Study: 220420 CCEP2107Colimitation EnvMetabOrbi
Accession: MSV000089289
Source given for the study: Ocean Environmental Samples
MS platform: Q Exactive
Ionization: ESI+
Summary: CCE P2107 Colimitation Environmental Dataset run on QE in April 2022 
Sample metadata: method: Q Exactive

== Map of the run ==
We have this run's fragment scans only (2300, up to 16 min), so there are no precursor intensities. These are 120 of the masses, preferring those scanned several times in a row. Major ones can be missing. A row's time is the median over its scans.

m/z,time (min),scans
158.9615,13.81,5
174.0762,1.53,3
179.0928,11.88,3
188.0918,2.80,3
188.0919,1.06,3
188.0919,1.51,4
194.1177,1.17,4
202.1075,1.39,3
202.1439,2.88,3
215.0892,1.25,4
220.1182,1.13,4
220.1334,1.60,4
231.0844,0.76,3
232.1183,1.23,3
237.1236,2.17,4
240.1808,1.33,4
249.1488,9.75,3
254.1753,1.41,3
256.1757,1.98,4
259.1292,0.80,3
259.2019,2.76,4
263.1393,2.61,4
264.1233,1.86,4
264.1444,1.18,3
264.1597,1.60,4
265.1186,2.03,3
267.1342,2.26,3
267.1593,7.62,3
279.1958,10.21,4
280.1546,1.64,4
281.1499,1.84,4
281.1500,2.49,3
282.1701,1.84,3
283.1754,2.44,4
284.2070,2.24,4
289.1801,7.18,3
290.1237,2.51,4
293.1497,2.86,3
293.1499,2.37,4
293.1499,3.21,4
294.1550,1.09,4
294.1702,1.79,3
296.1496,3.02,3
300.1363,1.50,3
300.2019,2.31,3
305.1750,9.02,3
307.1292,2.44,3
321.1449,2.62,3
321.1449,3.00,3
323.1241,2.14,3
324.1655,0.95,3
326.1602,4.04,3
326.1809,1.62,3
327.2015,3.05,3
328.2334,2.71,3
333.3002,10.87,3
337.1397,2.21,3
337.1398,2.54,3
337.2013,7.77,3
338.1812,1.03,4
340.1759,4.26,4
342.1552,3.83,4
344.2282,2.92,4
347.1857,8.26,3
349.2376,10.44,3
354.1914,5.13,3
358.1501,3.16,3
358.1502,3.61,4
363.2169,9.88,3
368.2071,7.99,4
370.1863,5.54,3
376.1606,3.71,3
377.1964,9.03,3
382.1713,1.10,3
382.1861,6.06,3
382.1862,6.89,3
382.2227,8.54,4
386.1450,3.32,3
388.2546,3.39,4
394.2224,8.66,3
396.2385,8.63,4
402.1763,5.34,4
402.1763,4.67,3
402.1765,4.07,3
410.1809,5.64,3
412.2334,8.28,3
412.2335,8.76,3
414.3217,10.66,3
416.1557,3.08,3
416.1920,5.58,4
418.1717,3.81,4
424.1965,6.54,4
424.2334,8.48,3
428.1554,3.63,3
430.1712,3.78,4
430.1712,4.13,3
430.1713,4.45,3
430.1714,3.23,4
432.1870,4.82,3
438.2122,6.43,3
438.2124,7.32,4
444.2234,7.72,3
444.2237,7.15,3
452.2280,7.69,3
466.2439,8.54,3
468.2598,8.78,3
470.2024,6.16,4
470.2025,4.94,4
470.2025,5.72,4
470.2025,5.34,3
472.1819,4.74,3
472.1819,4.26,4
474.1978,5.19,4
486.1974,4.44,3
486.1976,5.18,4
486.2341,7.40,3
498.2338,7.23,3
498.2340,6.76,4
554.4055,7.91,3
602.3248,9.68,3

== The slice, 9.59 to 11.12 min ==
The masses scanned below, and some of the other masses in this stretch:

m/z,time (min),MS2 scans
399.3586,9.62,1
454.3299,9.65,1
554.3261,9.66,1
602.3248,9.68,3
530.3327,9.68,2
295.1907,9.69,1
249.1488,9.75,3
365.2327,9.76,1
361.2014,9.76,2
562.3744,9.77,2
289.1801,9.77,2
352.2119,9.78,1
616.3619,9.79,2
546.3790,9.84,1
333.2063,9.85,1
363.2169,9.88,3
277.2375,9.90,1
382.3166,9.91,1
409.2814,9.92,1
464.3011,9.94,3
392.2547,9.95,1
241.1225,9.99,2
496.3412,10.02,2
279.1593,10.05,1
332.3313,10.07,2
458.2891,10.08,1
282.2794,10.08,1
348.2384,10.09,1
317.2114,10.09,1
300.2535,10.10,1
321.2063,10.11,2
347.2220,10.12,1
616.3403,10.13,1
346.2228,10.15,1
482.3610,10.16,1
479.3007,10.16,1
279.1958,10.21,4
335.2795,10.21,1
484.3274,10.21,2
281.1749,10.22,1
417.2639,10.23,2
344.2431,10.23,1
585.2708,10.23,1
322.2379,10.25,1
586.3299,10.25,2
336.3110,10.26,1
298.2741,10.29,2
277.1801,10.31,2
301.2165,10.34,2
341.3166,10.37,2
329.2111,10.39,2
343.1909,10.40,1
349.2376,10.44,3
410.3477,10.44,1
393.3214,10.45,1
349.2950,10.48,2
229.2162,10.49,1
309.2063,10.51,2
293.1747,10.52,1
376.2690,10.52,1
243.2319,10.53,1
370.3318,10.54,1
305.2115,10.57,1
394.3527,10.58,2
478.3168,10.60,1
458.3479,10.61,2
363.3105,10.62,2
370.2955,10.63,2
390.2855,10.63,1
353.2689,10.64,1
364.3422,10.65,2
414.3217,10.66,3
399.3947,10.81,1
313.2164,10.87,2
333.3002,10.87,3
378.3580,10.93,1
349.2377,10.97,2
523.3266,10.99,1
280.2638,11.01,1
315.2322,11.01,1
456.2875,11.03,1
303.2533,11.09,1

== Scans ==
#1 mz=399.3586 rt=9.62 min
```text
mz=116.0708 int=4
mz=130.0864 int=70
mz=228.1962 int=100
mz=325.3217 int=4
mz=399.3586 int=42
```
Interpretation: Likely formula C23H46N2O3 ([M+H]+, ion C23H47N2O3+).
Peak assignments:
  116.0708: C5H10NO2+
  130.0864: C6H12NO2+
  228.1962: C13H26NO2+ (C10H21NO lost)
  325.3217: C20H41N2O+ (C3H6O2 lost)
  399.3586: precursor

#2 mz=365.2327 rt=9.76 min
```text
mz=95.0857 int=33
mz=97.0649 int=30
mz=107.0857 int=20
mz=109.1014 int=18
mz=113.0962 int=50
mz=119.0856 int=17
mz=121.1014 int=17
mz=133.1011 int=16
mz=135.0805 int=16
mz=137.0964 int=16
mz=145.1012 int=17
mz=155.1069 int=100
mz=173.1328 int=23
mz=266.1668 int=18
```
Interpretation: The ion is C21H33O5+.
Peak assignments:
  95.0857: C7H11+
  97.0649: C6H9O+
  107.0857: C8H11+
  109.1014: C8H13+
  113.0962: C7H13O+
  119.0856: C9H11+
  121.1014: C9H13+
  133.1011: C10H13+
  135.0805: C9H11O+
  137.0964: C9H13O+
  145.1012: C11H13+
  155.1069: C9H15O2+
  173.1328: C13H17+ (C8H16O5 lost)
  266.1668: C19H22O+•

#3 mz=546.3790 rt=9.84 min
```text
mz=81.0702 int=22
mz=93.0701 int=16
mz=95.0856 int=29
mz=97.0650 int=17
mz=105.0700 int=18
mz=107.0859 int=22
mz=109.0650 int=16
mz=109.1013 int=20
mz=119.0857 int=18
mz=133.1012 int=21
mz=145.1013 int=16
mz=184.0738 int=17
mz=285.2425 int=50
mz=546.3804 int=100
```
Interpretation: Level 4: C32H52NO6+.
Peak assignments:
  81.0702: C6H9+
  93.0701: C7H9+
  95.0856: C7H11+
  97.0650: C6H9O+
  105.0700: C8H9+
  107.0859: C8H11+
  109.0650: C7H9O+
  109.1013: C8H13+
  119.0857: C9H11+
  133.1012: C10H13+
  145.1013: C11H13+
  285.2425: C17H33O3+
  546.3804: precursor

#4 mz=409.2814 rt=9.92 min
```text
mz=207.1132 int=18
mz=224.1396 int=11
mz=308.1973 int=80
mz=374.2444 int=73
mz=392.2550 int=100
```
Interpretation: Best ion formula, uncertain: C21H37N4O4+.
Peak assignments:
  207.1132: C11H15N2O2+
  224.1396: C11H18N3O2+ (C10H19NO2 lost)
  308.1973: C16H26N3O3+ (C5H11NO lost)
  374.2444: C21H32N3O3+ (H2O + NH3 lost)
  392.2550: C21H34N3O4+ (NH3 lost)
Ranked candidates for C21H33N3O4 [M+NH4]+:
  CC(C)(C)C(=O)Nc1cc(NC(=O)C(C)(C)C)c(O)c(NC(=O)C(C)(C)C)c1 (in silico), p=0.17
  none of these, p=0.83

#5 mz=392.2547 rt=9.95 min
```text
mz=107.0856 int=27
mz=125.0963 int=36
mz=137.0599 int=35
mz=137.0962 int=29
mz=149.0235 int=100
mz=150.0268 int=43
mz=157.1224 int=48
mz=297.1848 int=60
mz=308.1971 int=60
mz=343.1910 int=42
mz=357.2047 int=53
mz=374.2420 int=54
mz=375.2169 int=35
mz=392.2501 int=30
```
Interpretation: Best ion formula, uncertain: C21H34N3O4+. This ion alone may not settle the call.
Peak assignments:
  107.0856: C8H11+
  125.0963: C8H13O+
  137.0599: C8H9O2+
  137.0962: C9H13O+
  149.0235: C8H5O3+
  157.1224: C9H17O2+
  297.1848: C20H25O2+
  308.1971: C16H26N3O3+ (C5H8O lost)

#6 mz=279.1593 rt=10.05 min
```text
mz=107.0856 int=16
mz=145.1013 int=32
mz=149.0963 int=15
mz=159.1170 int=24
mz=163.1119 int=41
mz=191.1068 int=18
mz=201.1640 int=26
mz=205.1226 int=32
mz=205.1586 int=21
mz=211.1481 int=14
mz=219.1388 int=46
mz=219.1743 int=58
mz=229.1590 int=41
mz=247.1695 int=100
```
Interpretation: Likely formula C16H22O4 ([M+H]+, ion C16H23O4+).
Peak assignments:
  107.0856: C8H11+ (C8H12O4 lost)
  145.1013: C11H13+ (C5H10O4 lost)
  149.0963: C10H13O+ (C6H10O3 lost)
  159.1170: C12H15+ (C4H8O4 lost)
  163.1119: C11H15O+ (C5H8O3 lost)
  191.1068: C12H15O2+ (C4H8O2 lost)
  201.1640: C15H21+ (CH2O4 lost)
  205.1226: C13H17O2+ (C3H6O2 lost)
  205.1586: C14H21O+ (C2H2O3 lost)
  219.1388: C14H19O2+ (C2H4O2 lost)

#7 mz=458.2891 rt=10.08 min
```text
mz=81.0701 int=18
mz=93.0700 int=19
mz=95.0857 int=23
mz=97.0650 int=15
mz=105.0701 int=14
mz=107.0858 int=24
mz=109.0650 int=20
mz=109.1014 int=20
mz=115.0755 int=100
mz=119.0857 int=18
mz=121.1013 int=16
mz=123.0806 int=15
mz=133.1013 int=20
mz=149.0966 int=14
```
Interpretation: Best ion formula, uncertain: C27H40NO5+. This ion alone may not settle the call.
Peak assignments:
  81.0701: C6H9+
  93.0700: C7H9+
  95.0857: C7H11+
  97.0650: C6H9O+
  105.0701: C8H9+
  107.0858: C8H11+
  109.0650: C7H9O+
  109.1014: C8H13+
  115.0755: C6H11O2+
  119.0857: C9H11+
  121.1013: C9H13+
  123.0806: C8H11O+
  133.1013: C10H13+
  149.0966: C10H13O+

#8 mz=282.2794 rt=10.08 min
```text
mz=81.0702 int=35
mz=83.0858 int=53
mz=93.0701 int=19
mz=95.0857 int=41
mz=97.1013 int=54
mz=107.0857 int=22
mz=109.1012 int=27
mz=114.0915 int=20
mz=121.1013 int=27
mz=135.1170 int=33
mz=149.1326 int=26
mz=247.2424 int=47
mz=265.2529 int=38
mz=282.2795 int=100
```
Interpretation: Tentatively the lipid FA 18:1 amide (C18H35NO, [M+H]+).
Peak assignments:
  81.0702: C6H9+
  83.0858: C6H11+ (C12H25NO lost)
  93.0701: C7H9+
  95.0857: C7H11+ (C11H25NO lost)
  97.1013: C7H13+ (C11H23NO lost)
  107.0857: C8H11+
  109.1012: C8H13+ (C10H23NO lost)
  114.0915: C6H12NO+ (C12H24 lost)
  121.1013: C9H13+
  135.1170: C10H15+
  149.1326: C11H17+
  247.2424: C18H31+ (H2O + NH3 lost)
  265.2529: C18H33O+ (NH3 lost)
  282.2795: precursor

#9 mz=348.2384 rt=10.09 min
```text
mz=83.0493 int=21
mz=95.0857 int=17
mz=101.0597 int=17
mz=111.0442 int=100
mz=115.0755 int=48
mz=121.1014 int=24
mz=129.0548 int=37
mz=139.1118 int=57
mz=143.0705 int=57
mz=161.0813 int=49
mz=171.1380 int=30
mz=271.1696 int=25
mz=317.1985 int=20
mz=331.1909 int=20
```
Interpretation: Likely formula C17H30O6 ([M+NH4]+, ion C17H34NO6+). Class: Fatty Acyls.
Peak assignments:
  83.0493: C5H7O+
  95.0857: C7H11+
  101.0597: C5H9O2+
  111.0442: C6H7O2+
  115.0755: C6H11O2+
  121.1014: C9H13+
  129.0548: C6H9O3+
  139.1118: C9H15O+
  143.0705: C7H11O3+
  161.0813: C7H13O4+ (C10H21NO2 lost)
  171.1380: C10H19O2+ (C7H15NO4 lost)

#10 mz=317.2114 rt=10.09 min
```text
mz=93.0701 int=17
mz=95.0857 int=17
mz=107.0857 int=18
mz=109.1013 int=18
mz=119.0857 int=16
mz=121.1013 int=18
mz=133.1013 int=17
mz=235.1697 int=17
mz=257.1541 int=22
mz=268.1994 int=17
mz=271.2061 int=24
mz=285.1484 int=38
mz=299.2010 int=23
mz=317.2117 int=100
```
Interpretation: The ion is C20H29O3+.
Peak assignments:
  93.0701: C7H9+
  95.0857: C7H11+
  107.0857: C8H11+
  109.1013: C8H13+
  119.0857: C9H11+ (C11H18O3 lost)
  121.1013: C9H13+ (C11H16O3 lost)
  133.1013: C10H13+ (C10H16O3 lost)
  235.1697: C15H23O2+ (C5H6O lost)
  257.1541: C17H21O2+ (C3H8O lost)
  271.2061: C19H27O+ (CH2O2 lost)
  299.2010: C20H27O2+ (H2O lost)
  317.2117: precursor

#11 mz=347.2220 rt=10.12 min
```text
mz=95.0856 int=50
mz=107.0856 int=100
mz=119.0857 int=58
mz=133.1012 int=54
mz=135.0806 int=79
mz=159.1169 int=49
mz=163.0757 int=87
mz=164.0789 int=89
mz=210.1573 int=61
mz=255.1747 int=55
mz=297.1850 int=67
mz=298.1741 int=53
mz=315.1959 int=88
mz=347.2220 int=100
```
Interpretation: Likely formula C21H30O4 ([M+H]+, ion C21H31O4+).
Peak assignments:
  95.0856: C7H11+
  107.0856: C8H11+
  119.0857: C9H11+
  133.1012: C10H13+
  135.0806: C9H11O+
  159.1169: C12H15+ (C9H16O4 lost)
  163.0757: C10H11O2+ (C11H20O2 lost)
  255.1747: C18H23O+ (C3H8O3 lost)
  297.1850: C20H25O2+
  315.1959: C20H27O3+ (CH4O lost)
  347.2220: precursor

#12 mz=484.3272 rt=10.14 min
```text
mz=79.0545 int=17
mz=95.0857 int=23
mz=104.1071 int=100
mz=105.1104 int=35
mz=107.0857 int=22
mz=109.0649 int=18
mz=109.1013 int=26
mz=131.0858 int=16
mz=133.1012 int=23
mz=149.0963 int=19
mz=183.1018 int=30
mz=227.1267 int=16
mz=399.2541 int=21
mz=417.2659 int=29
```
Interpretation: Best ion formula, uncertain: C26H46NO7+.
Peak assignments:
  79.0545: C6H7+
  95.0857: C7H11+
  107.0857: C8H11+
  109.0649: C7H9O+
  109.1013: C8H13+
  131.0858: C10H11+
  133.1012: C10H13+
  149.0963: C10H13O+
  183.1018: C10H15O3+
  399.2541: C25H35O4+

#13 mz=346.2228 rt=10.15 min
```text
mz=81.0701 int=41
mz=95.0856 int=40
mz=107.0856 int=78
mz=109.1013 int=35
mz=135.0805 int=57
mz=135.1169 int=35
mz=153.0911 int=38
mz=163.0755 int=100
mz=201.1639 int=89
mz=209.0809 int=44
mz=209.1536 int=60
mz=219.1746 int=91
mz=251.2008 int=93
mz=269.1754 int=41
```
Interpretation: Best ion formula, uncertain: C17H32NO6+.
Peak assignments:
  81.0701: C6H9+
  95.0856: C7H11+
  107.0856: C8H11+
  109.1013: C8H13+
  135.0805: C9H11O+
  135.1169: C10H15+
  153.0911: C9H13O2+ (C8H19NO4 lost)
  163.0755: C10H11O2+
  201.1639: C15H21+
  209.1536: C13H21O2+ (C4H11NO4 lost)
  219.1746: C15H23O+
  251.2008: C16H27O2+ (CH5NO4 lost)
  269.1754: C15H25O4+ (C2H7NO2 lost)

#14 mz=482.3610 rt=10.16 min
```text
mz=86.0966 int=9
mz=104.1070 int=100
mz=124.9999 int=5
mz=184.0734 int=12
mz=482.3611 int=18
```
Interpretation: Likely the lipid LPC O-16:0 (C24H52NO6P, [M+H]+).
Peak assignments:
  86.0966: C5H12N+
  104.1070: C5H14NO+
  124.9999: C2H6O4P+
  184.0734: C5H15NO4P+
  482.3611: precursor

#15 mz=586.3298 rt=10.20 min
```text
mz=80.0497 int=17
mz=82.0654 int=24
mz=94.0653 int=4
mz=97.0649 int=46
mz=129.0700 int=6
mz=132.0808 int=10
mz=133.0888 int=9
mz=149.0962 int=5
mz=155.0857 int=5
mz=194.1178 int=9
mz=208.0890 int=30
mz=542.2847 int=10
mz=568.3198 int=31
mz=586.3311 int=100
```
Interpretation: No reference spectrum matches. Tentative formulas, best first: C33H49NO6P+ 0.84. Under C33H49NO6P+: fragment formulas: 568.3198 C33H47NO5P+, 194.1178 C11H16NO2+, 155.0857 C12H11+, 149.0962 C10H13O+, 132.0808 C9H10N+, 129.0700 C10H9+, 97.0649 C6H9O+, 94.0653 C6H8N+, 82.0654 C5H8N+, 80.0497 C5H6N+. Mass differences fit H2O to 568.3198.

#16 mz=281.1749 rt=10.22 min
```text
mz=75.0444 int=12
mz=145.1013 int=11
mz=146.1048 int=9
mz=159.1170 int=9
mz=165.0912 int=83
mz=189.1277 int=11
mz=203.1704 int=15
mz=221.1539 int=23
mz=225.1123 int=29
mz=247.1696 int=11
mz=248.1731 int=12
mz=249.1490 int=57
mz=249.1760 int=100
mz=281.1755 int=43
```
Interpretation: Likely formula C16H24O4 ([M+H]+, ion C16H25O4+).
Peak assignments:
  75.0444: C3H7O2+
  145.1013: C11H13+ (C5H12O4 lost)
  159.1170: C12H15+ (C4H10O4 lost)
  165.0912: C10H13O2+ (C6H12O2 lost)
  189.1277: C13H17O+ (C3H8O3 lost)
  221.1539: C14H21O2+ (C2H4O2 lost)
  225.1123: C12H17O4+ (C4H8 lost)
  249.1490: C15H21O3+ (CH4O lost)
  281.1755: precursor

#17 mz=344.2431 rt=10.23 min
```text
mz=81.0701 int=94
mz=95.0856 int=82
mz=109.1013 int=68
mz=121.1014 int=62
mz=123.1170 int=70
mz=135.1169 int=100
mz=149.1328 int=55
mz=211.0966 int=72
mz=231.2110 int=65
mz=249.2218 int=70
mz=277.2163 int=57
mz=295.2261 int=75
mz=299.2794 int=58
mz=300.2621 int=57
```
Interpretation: Best ion formula, uncertain: C18H34NO5+.
Peak assignments:
  81.0701: C6H9+
  95.0856: C7H11+
  109.1013: C8H13+
  121.1014: C9H13+
  123.1170: C9H15+
  135.1169: C10H15+
  149.1328: C11H17+ (C7H17NO5 lost)
  231.2110: C17H27+
  249.2218: C17H29O+ (CH5NO4 lost)

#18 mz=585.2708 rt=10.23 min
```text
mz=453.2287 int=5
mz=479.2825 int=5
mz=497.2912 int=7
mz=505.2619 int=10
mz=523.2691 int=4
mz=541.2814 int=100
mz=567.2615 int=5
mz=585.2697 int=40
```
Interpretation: Likely formula C33H36N4O6 ([M+H]+, ion C33H37N4O6+).
Peak assignments:
  453.2287: C28H29N4O2+ (C5H8O4 lost)
  479.2825: C31H35N4O+ (C2H2O5 lost)
  497.2912: C31H37N4O2+ (C2O4 lost)
  505.2619: C32H33N4O2+ (CH4O4 lost)
  541.2814: C32H37N4O4+ (CO2 lost)
  567.2615: C33H35N4O5+ (H2O lost)
  585.2697: precursor

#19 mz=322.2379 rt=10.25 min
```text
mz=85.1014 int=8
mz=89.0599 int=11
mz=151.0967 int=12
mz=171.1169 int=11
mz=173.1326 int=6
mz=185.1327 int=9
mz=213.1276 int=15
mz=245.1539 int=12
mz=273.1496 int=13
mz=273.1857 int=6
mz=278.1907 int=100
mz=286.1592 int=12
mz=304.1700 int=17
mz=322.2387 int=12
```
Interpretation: Likely formula C19H28O3 ([M+NH4]+, ion C19H32NO3+). Some main peaks are unassigned, so the spectrum may be mixed.

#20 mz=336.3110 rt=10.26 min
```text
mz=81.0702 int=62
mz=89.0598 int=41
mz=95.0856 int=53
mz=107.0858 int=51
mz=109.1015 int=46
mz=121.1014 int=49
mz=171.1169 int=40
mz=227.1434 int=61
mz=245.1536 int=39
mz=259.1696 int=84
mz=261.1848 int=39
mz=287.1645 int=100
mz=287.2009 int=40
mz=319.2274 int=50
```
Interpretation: Best ion formula, uncertain: C18H42NO4+. This scan alone may not settle the call. Some main peaks are unassigned, so the spectrum may be mixed.

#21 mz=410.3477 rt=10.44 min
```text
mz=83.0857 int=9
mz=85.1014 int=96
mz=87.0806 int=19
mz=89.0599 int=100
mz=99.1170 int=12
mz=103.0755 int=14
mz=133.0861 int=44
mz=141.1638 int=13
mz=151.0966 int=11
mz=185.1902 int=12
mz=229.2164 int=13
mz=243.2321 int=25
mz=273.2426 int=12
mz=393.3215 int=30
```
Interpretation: [M+NH4]+ of C21H44O6; a weak lead is 2-[2-[2-[2-(2-undecoxyethoxy)ethoxy]ethoxy]ethoxy]ethanol, CCCCCCCCCCCOCCOCCOCCOCCOCCO or something close to it. Class: Organooxygen compounds.
Peak assignments:
  83.0857: C6H11+
  85.1014: C6H13+
  87.0806: C5H11O+
  99.1170: C7H15+
  103.0755: C5H11O2+
  141.1638: C10H21+
  151.0966: C6H15O4+
  185.1902: C12H25O+
  393.3215: C21H45O6+ (NH3 lost)

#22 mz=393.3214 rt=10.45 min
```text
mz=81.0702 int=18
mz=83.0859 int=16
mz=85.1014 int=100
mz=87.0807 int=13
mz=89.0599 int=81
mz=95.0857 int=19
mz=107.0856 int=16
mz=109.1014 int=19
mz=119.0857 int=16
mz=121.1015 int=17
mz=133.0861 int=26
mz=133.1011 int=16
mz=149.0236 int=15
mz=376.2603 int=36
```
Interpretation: Elutes with scan 21, and together they fit one molecule, C21H44O6, as [M+NH4]+ there and [M+H]+ here. The ion is then C21H45O6+.
Peak assignments:
  81.0702: C6H9+
  83.0859: C6H11+
  85.1014: C6H13+
  87.0807: C5H11O+
  95.0857: C7H11+
  107.0856: C8H11+
  109.1014: C8H13+
  119.0857: C9H11+
  121.1015: C9H13+
  133.1011: C10H13+

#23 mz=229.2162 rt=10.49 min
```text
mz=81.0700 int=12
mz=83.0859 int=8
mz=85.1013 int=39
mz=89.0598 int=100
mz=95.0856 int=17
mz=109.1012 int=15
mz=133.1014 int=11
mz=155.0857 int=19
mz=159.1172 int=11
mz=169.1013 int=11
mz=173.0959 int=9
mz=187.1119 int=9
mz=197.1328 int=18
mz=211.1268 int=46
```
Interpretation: Likely formula C14H28O2 ([M+H]+, ion C14H29O2+). Class: Fatty Acyls.
Peak assignments:
  81.0700: C6H9+
  83.0859: C6H11+ (C8H18O2 lost)
  85.1013: C6H13+ (C8H16O2 lost)
  95.0856: C7H11+
  109.1012: C8H13+
Ranked candidates for C14H28O2 [M+H]+:
  Decyl butyrate, CCCCCCCCCCOC(=O)CCC, p=0.09
  Decyl isobutyrate, CCCCCCCCCCOC(=O)C(C)C, p=0.07
  none of these, p=0.84

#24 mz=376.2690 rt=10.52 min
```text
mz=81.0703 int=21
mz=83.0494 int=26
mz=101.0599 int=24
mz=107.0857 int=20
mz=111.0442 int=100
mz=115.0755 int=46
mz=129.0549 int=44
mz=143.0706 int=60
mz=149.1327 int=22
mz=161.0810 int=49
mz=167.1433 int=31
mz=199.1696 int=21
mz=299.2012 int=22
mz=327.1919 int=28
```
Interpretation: Likely formula C19H34O6 ([M+NH4]+, ion C19H38NO6+). Class: Fatty Acyls.
Peak assignments:
  81.0703: C6H9+
  83.0494: C5H7O+
  101.0599: C5H9O2+
  107.0857: C8H11+
  111.0442: C6H7O2+
  115.0755: C6H11O2+
  129.0549: C6H9O3+
  143.0706: C7H11O3+
  149.1327: C11H17+
  161.0810: C7H13O4+
  167.1433: C11H19O+
  199.1696: C12H23O2+ (C7H15NO4 lost)

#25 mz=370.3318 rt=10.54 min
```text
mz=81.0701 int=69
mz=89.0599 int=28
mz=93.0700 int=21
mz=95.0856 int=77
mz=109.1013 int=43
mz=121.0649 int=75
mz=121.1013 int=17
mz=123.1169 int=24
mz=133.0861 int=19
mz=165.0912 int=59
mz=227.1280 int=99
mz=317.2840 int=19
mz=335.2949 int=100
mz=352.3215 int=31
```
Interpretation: The ion is C22H44NO3+.
Peak assignments:
  81.0701: C6H9+
  93.0700: C7H9+
  95.0856: C7H11+
  109.1013: C8H13+
  121.0649: C8H9O+
  121.1013: C9H13+
  123.1169: C9H15+
  165.0912: C10H13O2+
  317.2840: C22H37O+ (2 H2O + NH3 lost)
  335.2949: C22H39O2+ (H2O + NH3 lost)
  352.3215: C22H42NO2+ (H2O lost)

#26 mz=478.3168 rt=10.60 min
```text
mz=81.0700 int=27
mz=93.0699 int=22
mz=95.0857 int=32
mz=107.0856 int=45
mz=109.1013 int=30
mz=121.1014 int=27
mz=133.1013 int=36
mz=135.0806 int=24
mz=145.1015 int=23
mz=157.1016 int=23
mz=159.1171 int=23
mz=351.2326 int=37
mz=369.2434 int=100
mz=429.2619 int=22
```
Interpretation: Best ion formula, uncertain: C27H44NO6+.
Peak assignments:
  81.0700: C6H9+
  93.0699: C7H9+
  95.0857: C7H11+
  107.0856: C8H11+
  109.1013: C8H13+
  121.1014: C9H13+
  133.1013: C10H13+
  135.0806: C9H11O+
  145.1015: C11H13+
  157.1016: C12H13+
  159.1171: C12H15+
  351.2326: C24H31O2+
  369.2434: C24H33O3+

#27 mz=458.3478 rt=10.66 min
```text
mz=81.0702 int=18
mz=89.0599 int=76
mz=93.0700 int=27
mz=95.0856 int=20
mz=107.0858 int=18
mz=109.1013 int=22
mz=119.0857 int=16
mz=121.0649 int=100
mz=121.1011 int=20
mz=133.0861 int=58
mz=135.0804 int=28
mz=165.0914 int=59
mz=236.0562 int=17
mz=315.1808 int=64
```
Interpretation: The ion is C25H48NO6+.
Peak assignments:
  81.0702: C6H9+
  93.0700: C7H9+
  95.0856: C7H11+
  107.0858: C8H11+
  109.1013: C8H13+
  119.0857: C9H11+
  121.0649: C8H9O+
  121.1011: C9H13+
  135.0804: C9H11O+
  165.0914: C10H13O2+
  315.1808: C16H27O6+ (C9H21N lost)

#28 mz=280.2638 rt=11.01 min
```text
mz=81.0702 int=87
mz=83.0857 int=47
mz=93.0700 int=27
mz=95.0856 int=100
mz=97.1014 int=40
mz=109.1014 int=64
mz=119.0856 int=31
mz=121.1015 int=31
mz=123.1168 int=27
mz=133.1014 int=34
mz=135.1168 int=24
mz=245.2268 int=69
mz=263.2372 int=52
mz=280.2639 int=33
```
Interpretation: The ion is C18H34NO+. Class: Fatty Acyls.
Peak assignments:
  81.0702: C6H9+ (C12H25NO lost)
  83.0857: C6H11+ (C12H23NO lost)
  93.0700: C7H9+ (C11H25NO lost)
  95.0856: C7H11+ (C11H23NO lost)
  97.1014: C7H13+ (C11H21NO lost)
  109.1014: C8H13+ (C10H21NO lost)
  119.0856: C9H11+
  121.1015: C9H13+ (C9H21NO lost)
  123.1168: C9H15+ (C9H19NO lost)
  133.1014: C10H13+
  135.1168: C10H15+ (C8H19NO lost)
  245.2268: C18H29+ (H2O + NH3 lost)
  263.2372: C18H31O+ (NH3 lost)
  280.2639: precursor

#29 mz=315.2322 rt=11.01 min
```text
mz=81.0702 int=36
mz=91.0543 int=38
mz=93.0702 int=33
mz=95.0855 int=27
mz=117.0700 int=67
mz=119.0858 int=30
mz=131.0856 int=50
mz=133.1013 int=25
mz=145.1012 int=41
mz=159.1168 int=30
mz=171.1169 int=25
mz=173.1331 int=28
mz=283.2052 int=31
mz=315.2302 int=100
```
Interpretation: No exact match. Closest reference: FA 20:5;O ([M+H-H2O]+ 301.2162), shifted by +14.0157 (+CH2). 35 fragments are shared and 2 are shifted. Ion formula C21H31O2+. Most simply one more CH2 (methylated form or homolog), position undetermined. Treat the relationship as a lead only.
Peak assignments:
  81.0702: C6H9+
  91.0543: C7H7+
  93.0702: C7H9+
  95.0855: C7H11+
  117.0700: C9H9+ (C12H22O2 lost)
  119.0858: C9H11+ (C12H20O2 lost)
  131.0856: C10H11+ (C11H20O2 lost)
  133.1013: C10H13+ (C11H18O2 lost)
  145.1012: C11H13+ (C10H18O2 lost)
  159.1168: C12H15+ (C9H16O2 lost)
  171.1169: C13H15+ (C8H16O2 lost)
  173.1331: C13H17+ (C8H14O2 lost)
  283.2052: C20H27O+ (CH4O lost)
  315.2302: precursor

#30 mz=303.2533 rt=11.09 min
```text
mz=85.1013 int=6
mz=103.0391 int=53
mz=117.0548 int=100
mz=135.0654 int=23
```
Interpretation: Likely formula C17H34O4 ([M+H]+, ion C17H35O4+).
Peak assignments:
  85.1013: C6H13+
  103.0391: C4H7O3+
  117.0548: C5H9O3+ (C12H26O lost)
  135.0654: C5H11O4+ (C12H24 lost)

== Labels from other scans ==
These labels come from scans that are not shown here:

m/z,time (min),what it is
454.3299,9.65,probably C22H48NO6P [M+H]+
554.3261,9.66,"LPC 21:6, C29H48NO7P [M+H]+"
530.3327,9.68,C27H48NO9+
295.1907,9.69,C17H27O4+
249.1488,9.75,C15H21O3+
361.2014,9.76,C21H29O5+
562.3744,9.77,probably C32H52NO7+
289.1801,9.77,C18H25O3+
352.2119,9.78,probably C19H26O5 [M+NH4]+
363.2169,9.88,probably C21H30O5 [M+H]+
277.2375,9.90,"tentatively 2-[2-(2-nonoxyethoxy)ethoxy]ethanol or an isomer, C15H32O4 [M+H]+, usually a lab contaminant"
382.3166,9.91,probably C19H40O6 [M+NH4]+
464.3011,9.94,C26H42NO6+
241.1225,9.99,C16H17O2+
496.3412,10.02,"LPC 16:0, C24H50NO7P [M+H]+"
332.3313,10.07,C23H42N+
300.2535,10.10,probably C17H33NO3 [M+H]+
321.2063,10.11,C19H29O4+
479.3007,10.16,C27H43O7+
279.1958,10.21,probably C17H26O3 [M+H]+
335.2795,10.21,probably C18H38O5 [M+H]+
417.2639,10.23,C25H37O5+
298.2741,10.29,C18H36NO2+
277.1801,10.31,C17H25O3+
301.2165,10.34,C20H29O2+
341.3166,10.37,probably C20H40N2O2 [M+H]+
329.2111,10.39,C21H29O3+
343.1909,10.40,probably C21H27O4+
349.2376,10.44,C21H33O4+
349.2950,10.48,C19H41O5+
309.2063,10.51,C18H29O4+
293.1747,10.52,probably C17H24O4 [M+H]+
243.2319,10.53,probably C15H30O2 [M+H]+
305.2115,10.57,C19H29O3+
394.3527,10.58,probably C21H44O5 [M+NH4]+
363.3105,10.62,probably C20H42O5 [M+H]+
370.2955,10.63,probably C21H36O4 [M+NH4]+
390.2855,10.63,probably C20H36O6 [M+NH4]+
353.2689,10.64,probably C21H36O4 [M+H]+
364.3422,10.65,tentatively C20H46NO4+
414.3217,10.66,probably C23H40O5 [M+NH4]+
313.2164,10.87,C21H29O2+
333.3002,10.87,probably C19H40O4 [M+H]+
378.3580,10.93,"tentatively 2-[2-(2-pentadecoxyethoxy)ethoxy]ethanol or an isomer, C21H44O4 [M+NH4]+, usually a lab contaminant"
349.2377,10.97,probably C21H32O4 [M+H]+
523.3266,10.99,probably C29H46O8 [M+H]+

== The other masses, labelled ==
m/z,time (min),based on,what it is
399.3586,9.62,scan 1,probably C23H46N2O3 [M+H]+
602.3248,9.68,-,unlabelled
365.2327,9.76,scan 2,C21H33O5+
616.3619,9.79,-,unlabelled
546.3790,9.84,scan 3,C32H52NO6+
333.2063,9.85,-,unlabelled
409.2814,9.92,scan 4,tentatively C21H37N4O4+
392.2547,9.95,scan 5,tentatively C21H34N3O4+
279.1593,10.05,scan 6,probably C16H22O4 [M+H]+
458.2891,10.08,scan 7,tentatively C27H40NO5+
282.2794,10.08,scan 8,"tentatively FA 18:1 amide, C18H35NO [M+H]+, usually a lab contaminant"
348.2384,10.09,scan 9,probably C17H30O6 [M+NH4]+
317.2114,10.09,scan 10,C20H29O3+
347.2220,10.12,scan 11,probably C21H30O4 [M+H]+
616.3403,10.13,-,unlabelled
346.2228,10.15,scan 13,tentatively C17H32NO6+
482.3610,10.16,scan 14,"likely LPC O-16:0, C24H52NO6P [M+H]+"
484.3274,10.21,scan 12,tentatively C26H46NO7+
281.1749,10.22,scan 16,probably C16H24O4 [M+H]+
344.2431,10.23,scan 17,tentatively C18H34NO5+
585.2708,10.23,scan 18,probably C33H36N4O6 [M+H]+
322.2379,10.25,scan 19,probably C19H28O3 [M+NH4]+ (the spectrum may be mixed)
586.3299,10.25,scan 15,unlabelled
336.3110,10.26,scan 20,"tentatively C18H42NO4+ (the spectrum may be mixed), in a PEG-type series, so probably a contaminant"
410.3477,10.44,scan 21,"tentatively 2-[2-[2-[2-(2-undecoxyethoxy)ethoxy]ethoxy]ethoxy]ethanol or an isomer, C21H44O6 [M+NH4]+, usually a lab contaminant"
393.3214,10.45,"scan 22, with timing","probably [M+H]+ of the molecule that gives 410.3477 (C21H44O6), usually a lab contaminant"
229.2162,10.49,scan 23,probably C14H28O2 [M+H]+
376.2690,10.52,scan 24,probably C19H34O6 [M+NH4]+
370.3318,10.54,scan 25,C22H44NO3+
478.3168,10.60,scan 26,tentatively C27H44NO6+
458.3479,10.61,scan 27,C25H48NO6+
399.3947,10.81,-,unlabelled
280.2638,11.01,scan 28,C18H34NO+
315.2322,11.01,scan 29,C21H31O2+
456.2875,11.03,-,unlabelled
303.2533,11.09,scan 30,probably C17H34O4 [M+H]+

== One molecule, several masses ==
- At 10.44 min, 2 masses probably come from one molecule, tentatively 2-[2-[2-[2-(2-undecoxyethoxy)ethoxy]ethoxy]ethoxy]ethanol or an isomer (C21H44O6), usually a lab contaminant: 410.3477 [M+NH4]+ and 393.3214 [M+H]+.